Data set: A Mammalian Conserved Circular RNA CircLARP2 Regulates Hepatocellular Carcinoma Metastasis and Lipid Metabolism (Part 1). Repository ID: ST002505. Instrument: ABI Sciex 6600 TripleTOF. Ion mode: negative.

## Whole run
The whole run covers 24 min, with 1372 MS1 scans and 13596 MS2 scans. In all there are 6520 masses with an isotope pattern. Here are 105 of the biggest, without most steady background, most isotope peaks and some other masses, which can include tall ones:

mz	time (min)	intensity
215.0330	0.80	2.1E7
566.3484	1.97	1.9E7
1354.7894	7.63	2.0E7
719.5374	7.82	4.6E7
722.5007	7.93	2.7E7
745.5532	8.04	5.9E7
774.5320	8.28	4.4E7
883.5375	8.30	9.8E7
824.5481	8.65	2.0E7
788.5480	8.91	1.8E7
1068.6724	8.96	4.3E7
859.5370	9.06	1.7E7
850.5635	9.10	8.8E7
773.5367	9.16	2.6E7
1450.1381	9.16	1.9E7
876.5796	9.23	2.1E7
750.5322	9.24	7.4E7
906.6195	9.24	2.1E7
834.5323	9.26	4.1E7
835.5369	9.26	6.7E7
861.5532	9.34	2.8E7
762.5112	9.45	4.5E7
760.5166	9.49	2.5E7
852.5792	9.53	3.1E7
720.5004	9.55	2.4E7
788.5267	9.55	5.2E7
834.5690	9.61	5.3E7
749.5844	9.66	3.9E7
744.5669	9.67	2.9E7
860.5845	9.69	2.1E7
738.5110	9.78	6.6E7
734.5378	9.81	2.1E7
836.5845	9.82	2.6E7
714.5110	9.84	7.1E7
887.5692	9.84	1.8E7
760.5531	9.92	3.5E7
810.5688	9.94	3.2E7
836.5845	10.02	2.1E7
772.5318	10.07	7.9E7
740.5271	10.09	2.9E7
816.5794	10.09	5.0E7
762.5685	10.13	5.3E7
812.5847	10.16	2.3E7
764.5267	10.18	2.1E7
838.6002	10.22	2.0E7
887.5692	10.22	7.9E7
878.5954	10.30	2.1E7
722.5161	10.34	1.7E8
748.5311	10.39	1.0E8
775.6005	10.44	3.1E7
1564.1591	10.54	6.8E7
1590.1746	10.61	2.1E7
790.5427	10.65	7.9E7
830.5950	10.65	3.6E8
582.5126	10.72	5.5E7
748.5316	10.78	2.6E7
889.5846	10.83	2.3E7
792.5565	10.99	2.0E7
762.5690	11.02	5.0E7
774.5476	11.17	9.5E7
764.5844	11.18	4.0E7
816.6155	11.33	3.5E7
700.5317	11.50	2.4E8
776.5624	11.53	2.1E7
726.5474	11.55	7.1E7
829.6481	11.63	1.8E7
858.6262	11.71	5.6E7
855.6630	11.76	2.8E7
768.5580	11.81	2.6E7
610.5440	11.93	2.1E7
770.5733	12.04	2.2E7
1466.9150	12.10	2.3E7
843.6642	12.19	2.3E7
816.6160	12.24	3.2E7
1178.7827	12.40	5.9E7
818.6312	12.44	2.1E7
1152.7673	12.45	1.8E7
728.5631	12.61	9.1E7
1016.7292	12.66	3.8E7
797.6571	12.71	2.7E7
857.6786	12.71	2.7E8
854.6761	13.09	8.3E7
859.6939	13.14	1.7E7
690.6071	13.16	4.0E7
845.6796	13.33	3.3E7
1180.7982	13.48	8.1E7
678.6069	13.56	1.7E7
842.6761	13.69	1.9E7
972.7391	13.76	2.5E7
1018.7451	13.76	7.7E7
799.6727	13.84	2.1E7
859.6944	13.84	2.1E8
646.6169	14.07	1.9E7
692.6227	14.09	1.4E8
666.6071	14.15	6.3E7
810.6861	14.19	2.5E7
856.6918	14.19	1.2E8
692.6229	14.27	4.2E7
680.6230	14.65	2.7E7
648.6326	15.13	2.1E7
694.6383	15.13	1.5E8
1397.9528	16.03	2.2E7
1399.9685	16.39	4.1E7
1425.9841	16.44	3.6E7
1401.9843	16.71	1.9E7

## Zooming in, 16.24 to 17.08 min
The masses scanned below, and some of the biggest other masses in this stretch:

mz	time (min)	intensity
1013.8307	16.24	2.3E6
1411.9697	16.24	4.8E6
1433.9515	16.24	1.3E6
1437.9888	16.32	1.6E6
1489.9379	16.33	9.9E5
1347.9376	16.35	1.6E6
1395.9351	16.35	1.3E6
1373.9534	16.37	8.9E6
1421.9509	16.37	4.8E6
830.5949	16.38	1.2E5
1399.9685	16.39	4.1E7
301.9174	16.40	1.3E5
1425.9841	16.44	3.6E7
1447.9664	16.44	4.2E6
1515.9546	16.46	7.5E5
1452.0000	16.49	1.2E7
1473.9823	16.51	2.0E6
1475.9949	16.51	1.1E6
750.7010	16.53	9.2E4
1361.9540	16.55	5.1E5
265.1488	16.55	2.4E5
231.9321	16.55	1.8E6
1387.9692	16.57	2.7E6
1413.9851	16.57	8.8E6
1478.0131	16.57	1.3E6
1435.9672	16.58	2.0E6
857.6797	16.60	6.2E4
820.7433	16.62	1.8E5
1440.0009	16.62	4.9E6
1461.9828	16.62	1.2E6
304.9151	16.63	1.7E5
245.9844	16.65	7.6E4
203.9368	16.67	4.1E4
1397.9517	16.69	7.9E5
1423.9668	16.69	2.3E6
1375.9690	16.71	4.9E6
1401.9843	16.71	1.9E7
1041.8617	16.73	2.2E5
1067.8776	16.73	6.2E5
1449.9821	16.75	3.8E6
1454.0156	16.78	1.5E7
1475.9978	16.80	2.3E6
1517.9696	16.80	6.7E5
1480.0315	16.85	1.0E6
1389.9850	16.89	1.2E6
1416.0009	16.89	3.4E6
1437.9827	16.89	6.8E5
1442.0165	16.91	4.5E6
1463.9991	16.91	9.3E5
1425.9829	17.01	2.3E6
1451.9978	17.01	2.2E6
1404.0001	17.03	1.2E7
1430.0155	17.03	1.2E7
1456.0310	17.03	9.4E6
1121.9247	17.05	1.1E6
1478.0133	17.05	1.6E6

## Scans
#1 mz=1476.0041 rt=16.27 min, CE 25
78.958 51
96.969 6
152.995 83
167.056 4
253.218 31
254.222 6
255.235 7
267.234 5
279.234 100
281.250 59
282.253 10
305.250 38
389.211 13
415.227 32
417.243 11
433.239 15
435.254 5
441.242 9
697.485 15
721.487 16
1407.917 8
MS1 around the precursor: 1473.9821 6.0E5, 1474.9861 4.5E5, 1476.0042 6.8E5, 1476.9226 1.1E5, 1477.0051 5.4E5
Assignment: Tentative composition C83H145O17P2-. This scan alone may not settle the call. Estimated probability 0.78.
Peak formulas, by exact mass:
96.969: H2O4P-
152.995: C3H6O5P-
253.218: C16H29O2-
255.235: C16H31O2-
267.234: C17H31O2-
279.234: C18H31O2-
281.250: C18H33O2-
305.250: C20H33O2-
389.211: C19H34O6P-
415.227: C21H36O6P-
417.243: C21H38O6P-
433.239: C28H33O4-
441.242: C23H38O6P-

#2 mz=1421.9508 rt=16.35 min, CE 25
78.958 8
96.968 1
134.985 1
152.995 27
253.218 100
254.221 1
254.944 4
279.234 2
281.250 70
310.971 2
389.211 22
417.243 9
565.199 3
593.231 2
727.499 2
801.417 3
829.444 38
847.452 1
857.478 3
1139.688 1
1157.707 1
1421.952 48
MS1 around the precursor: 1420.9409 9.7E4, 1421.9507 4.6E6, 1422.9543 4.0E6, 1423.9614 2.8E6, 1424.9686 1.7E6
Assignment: Tentative composition C77H140NaO17P2-. Another ion of the same compound would help confirm this. Estimated probability 0.69.
Peak formulas, by exact mass:
253.218: C16H29O2-
281.250: C18H33O2-
1421.952: C77H140NaO17P2- precursor

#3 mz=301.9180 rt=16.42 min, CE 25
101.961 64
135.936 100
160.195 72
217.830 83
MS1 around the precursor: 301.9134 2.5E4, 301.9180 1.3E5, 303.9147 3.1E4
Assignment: Reads as inorganic or metal-containing ion. Estimated probability 0.65.

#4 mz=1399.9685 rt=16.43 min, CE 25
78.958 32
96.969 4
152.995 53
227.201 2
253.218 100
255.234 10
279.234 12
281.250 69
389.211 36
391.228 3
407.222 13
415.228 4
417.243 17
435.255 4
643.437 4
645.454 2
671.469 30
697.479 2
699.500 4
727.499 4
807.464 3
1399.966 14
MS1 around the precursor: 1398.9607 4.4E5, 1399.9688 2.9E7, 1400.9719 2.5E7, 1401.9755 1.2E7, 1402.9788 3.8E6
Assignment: Tentative composition C77H141O17P2-. This scan alone may not settle the call. Estimated probability 0.69.
Peak formulas, by exact mass:
96.969: H2O4P-
152.995: C3H6O5P-
253.218: C16H29O2-
255.234: C16H31O2-
279.234: C18H31O2-
281.250: C18H33O2-
389.211: C19H34O6P-
407.222: C19H36O7P-
417.243: C21H38O6P-
1399.966: C77H141O17P2- precursor

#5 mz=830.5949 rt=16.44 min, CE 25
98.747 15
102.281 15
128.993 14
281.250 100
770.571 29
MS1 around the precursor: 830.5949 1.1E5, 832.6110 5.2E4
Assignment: Likely the lipid PC 36:2 (C44H84NO8P, [M+HCOO]-). Estimated probability 0.81.
Peak formulas, by exact mass:
281.250: C18H33O2-
770.571: C43H81NO8P- (loss of C2H4O2)

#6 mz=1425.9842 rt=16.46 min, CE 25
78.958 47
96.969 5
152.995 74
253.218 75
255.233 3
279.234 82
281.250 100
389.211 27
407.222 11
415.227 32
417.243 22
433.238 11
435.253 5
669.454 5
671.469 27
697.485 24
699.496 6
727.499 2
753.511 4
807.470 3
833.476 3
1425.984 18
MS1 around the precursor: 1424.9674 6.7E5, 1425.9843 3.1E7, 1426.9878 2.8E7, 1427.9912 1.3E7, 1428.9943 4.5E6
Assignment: Tentative composition C79H143O17P2-. Estimated probability 0.69. Likely class: Glycerophospholipids.
Peak formulas, by exact mass:
152.995: C3H6O5P-
253.218: C16H29O2-
279.234: C18H31O2-
281.250: C18H33O2-
389.211: C19H34O6P-
407.222: C19H36O7P-
415.227: C21H36O6P-
417.243: C21H38O6P-
433.238: C21H38O7P-
435.253: C21H40O7P-
1425.984: C79H143O17P2- precursor

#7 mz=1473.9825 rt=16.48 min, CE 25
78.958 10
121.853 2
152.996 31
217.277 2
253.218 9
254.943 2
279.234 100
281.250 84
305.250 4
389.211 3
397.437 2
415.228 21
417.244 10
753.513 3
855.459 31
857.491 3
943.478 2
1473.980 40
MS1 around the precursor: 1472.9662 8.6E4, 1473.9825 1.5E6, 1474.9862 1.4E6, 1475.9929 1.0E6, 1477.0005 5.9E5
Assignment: Tentative composition C83H143O17P2-. Estimated probability 0.64.
Peak formulas, by exact mass:
152.996: C3H6O5P-
253.218: C16H29O2-
279.234: C18H31O2-
281.250: C18H33O2-
415.228: C21H36O6P-
1473.980: C83H143O17P2- precursor

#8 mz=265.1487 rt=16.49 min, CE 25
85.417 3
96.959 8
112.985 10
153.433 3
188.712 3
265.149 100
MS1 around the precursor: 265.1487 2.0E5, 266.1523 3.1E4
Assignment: Ion formula C12H25O4S-; adduct and structure open.

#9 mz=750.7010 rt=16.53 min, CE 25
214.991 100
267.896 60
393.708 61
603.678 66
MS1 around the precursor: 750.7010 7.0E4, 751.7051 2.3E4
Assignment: Tentative composition C47H92NO5-. This scan alone may not settle the call. Some main peaks are unassigned, so the spectrum may be mixed.

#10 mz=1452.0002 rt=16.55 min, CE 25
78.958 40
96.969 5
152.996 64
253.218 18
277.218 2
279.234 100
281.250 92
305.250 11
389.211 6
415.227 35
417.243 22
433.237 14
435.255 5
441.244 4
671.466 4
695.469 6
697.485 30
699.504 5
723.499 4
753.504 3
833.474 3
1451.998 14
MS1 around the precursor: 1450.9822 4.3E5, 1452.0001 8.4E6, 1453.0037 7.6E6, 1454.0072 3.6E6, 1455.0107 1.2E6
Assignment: Tentative composition C81H145O17P2-. Estimated probability 0.66.
Peak formulas, by exact mass:
152.996: C3H6O5P-
253.218: C16H29O2-
279.234: C18H31O2-
281.250: C18H33O2-
305.250: C20H33O2-
389.211: C19H34O6P-
415.227: C21H36O6P-
417.243: C21H38O6P-
433.237: C21H38O7P-
435.255: C28H35O4-
1451.998: C81H145O17P2- precursor

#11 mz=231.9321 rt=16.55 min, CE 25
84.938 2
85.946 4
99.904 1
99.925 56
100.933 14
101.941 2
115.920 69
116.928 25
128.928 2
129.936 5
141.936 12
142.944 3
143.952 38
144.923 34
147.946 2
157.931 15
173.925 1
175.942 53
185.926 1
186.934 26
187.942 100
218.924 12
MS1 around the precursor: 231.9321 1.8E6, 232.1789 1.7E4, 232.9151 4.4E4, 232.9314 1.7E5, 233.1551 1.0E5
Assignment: Reads as inorganic or metal-containing ion. Estimated probability 0.80.

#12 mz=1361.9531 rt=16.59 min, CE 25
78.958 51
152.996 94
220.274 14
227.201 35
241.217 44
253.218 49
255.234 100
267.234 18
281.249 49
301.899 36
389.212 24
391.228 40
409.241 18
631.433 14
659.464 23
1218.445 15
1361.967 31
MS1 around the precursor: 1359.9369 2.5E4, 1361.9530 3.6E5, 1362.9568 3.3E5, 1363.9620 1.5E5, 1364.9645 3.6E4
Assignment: Tentatively the lipid CL 65:2 (C74H140O17P2, [M-H]-). Estimated probability 0.56.
Peak formulas, by exact mass:
152.996: C3H6O5P-
241.217: C15H29O2-
253.218: C16H29O2-
255.234: C16H31O2-
267.234: C17H31O2-
281.249: C18H33O2-
389.212: C26H29O3-
391.228: C19H36O6P-
1361.967: C74H139O17P2- precursor

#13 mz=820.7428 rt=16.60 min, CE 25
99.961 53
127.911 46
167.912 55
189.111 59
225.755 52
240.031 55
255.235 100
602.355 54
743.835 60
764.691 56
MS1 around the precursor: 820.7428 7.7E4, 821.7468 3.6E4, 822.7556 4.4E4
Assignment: Tentative composition C51H98NO6-. Some main peaks are unassigned, so the spectrum may be mixed.

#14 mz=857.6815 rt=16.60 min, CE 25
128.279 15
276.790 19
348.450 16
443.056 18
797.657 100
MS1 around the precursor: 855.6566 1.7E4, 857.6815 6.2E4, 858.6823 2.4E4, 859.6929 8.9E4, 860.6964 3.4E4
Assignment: Likely the lipid SM 41:2;O2 (C46H91N2O6P, [M+CH3COO]-). This scan alone may not settle the call. Estimated probability 0.75.
Peak formulas, by exact mass:
797.657: C46H90N2O6P- (loss of C2H4O2)

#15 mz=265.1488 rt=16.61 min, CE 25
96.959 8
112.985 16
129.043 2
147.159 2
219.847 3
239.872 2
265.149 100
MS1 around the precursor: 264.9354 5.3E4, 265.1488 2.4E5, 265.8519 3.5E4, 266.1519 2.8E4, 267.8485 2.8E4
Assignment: Tentative composition C12H25O4S-.

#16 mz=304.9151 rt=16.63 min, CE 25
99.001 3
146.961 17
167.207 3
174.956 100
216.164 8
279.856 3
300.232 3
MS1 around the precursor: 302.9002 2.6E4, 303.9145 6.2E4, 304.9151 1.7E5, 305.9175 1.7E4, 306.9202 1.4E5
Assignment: Reads as inorganic or metal-containing ion. Estimated probability 0.65.

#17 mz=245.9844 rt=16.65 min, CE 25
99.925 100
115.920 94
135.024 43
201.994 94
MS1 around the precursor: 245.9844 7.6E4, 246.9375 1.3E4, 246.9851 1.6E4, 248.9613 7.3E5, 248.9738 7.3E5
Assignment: Reads as inorganic or metal-containing ion. Estimated probability 0.80.

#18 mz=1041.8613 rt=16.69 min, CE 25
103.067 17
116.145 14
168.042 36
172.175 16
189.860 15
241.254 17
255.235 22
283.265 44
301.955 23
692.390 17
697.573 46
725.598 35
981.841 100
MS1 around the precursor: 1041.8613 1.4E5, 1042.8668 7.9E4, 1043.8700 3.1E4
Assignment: Tentative composition C60H118N2O9P-. Estimated probability 0.65.
Ranked candidates for C59H117N2O7P [M+HCOO]-:
CCCCCCCCCCCCCC=CC(OC(=O)CCCCCCCCCCCCCCCCC)C(COP(=O)([O-])OCC[N+](C)(C)C)NC(=O)CCCCCCCCCCCCCCCCC (0.08)
CCCCCCCCCCCC=CC(OC(=O)CCCCCCCCCCCCCCCCC)C(COP(=O)([O-])OCC[N+](C)(C)C)NC(=O)CCCCCCCCCCCCCCCCCCC (0.05)
other (0.87)
Peak formulas, by exact mass:
116.145: C7H18N-
241.254: C16H33O-
255.235: C16H31O2-
283.265: C18H35O2-
981.841: C58H114N2O7P- (loss of C2H4O2)

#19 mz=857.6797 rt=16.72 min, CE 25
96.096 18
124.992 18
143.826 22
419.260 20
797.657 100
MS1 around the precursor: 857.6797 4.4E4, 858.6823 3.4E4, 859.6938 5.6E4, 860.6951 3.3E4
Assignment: Tentatively the lipid SM 41:2;O2 (C46H91N2O6P, [M+CH3COO]-). Estimated probability 0.64.
Peak formulas, by exact mass:
419.260: C28H35O3-
797.657: C46H90N2O6P- (loss of C2H4O2)

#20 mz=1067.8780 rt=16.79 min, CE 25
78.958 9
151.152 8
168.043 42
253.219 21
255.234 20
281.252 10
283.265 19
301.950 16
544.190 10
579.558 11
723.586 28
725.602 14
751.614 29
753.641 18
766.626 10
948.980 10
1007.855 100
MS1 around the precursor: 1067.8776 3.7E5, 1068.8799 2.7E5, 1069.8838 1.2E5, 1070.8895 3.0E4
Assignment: Tentative composition C62H120N2O9P-. Estimated probability 0.65.
Peak formulas, by exact mass:
168.043: C4H11NO4P-
253.219: C16H29O2-
255.234: C16H31O2-
283.265: C18H35O2-
766.626: C46H87O6P-•
1007.855: C60H116N2O7P- (loss of C2H4O2)

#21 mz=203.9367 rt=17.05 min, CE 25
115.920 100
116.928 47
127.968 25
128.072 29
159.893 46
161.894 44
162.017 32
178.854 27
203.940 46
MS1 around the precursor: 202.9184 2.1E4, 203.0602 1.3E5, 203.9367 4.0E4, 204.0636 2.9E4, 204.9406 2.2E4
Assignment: Reads as inorganic or metal-containing ion. Estimated probability 0.65.

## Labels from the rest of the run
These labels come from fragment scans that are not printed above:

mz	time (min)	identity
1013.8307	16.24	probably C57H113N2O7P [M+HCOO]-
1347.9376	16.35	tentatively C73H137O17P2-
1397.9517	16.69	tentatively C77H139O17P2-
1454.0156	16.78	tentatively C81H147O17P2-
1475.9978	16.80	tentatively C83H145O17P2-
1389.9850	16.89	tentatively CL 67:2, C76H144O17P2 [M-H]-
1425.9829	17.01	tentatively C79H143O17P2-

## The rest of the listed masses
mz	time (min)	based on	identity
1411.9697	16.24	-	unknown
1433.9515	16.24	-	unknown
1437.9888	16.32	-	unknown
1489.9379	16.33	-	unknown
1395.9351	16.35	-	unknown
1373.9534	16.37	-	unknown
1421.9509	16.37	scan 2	tentatively C77H140NaO17P2-
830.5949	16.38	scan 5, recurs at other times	likely PC 36:2, C44H84NO8P [M+HCOO]- (perhaps background, or a peak's tail)
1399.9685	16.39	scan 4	tentatively C77H141O17P2-
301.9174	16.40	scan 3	probably an inorganic or metal-containing ion
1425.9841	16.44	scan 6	tentatively C79H143O17P2-
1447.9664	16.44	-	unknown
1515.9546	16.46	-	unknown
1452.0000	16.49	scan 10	tentatively C81H145O17P2-
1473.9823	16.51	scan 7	tentatively C83H143O17P2-
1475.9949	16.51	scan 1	tentatively C83H145O17P2-
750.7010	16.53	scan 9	tentatively C47H92NO5- (the spectrum may be mixed)
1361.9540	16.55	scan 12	tentatively CL 65:2, C74H140O17P2 [M-H]-
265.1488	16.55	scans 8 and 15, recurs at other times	probably C12H25O4S- (perhaps background, or a peak's tail)
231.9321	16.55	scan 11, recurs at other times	probably an inorganic or metal-containing ion (perhaps background, or a peak's tail)
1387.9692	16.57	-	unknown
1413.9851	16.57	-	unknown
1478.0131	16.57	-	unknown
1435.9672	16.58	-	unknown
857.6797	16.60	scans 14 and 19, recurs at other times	likely SM 41:2;O2, C46H91N2O6P [M+CH3COO]- (perhaps background, or a peak's tail)
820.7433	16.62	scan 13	tentatively C51H98NO6- (the spectrum may be mixed)
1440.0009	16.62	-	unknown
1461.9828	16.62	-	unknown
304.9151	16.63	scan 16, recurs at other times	probably an inorganic or metal-containing ion (perhaps background, or a peak's tail)
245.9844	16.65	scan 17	probably an inorganic or metal-containing ion
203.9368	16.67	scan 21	probably an inorganic or metal-containing ion
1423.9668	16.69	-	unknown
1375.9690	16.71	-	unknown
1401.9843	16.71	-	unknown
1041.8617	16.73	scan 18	tentatively C60H118N2O9P-
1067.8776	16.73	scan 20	tentatively C62H120N2O9P-
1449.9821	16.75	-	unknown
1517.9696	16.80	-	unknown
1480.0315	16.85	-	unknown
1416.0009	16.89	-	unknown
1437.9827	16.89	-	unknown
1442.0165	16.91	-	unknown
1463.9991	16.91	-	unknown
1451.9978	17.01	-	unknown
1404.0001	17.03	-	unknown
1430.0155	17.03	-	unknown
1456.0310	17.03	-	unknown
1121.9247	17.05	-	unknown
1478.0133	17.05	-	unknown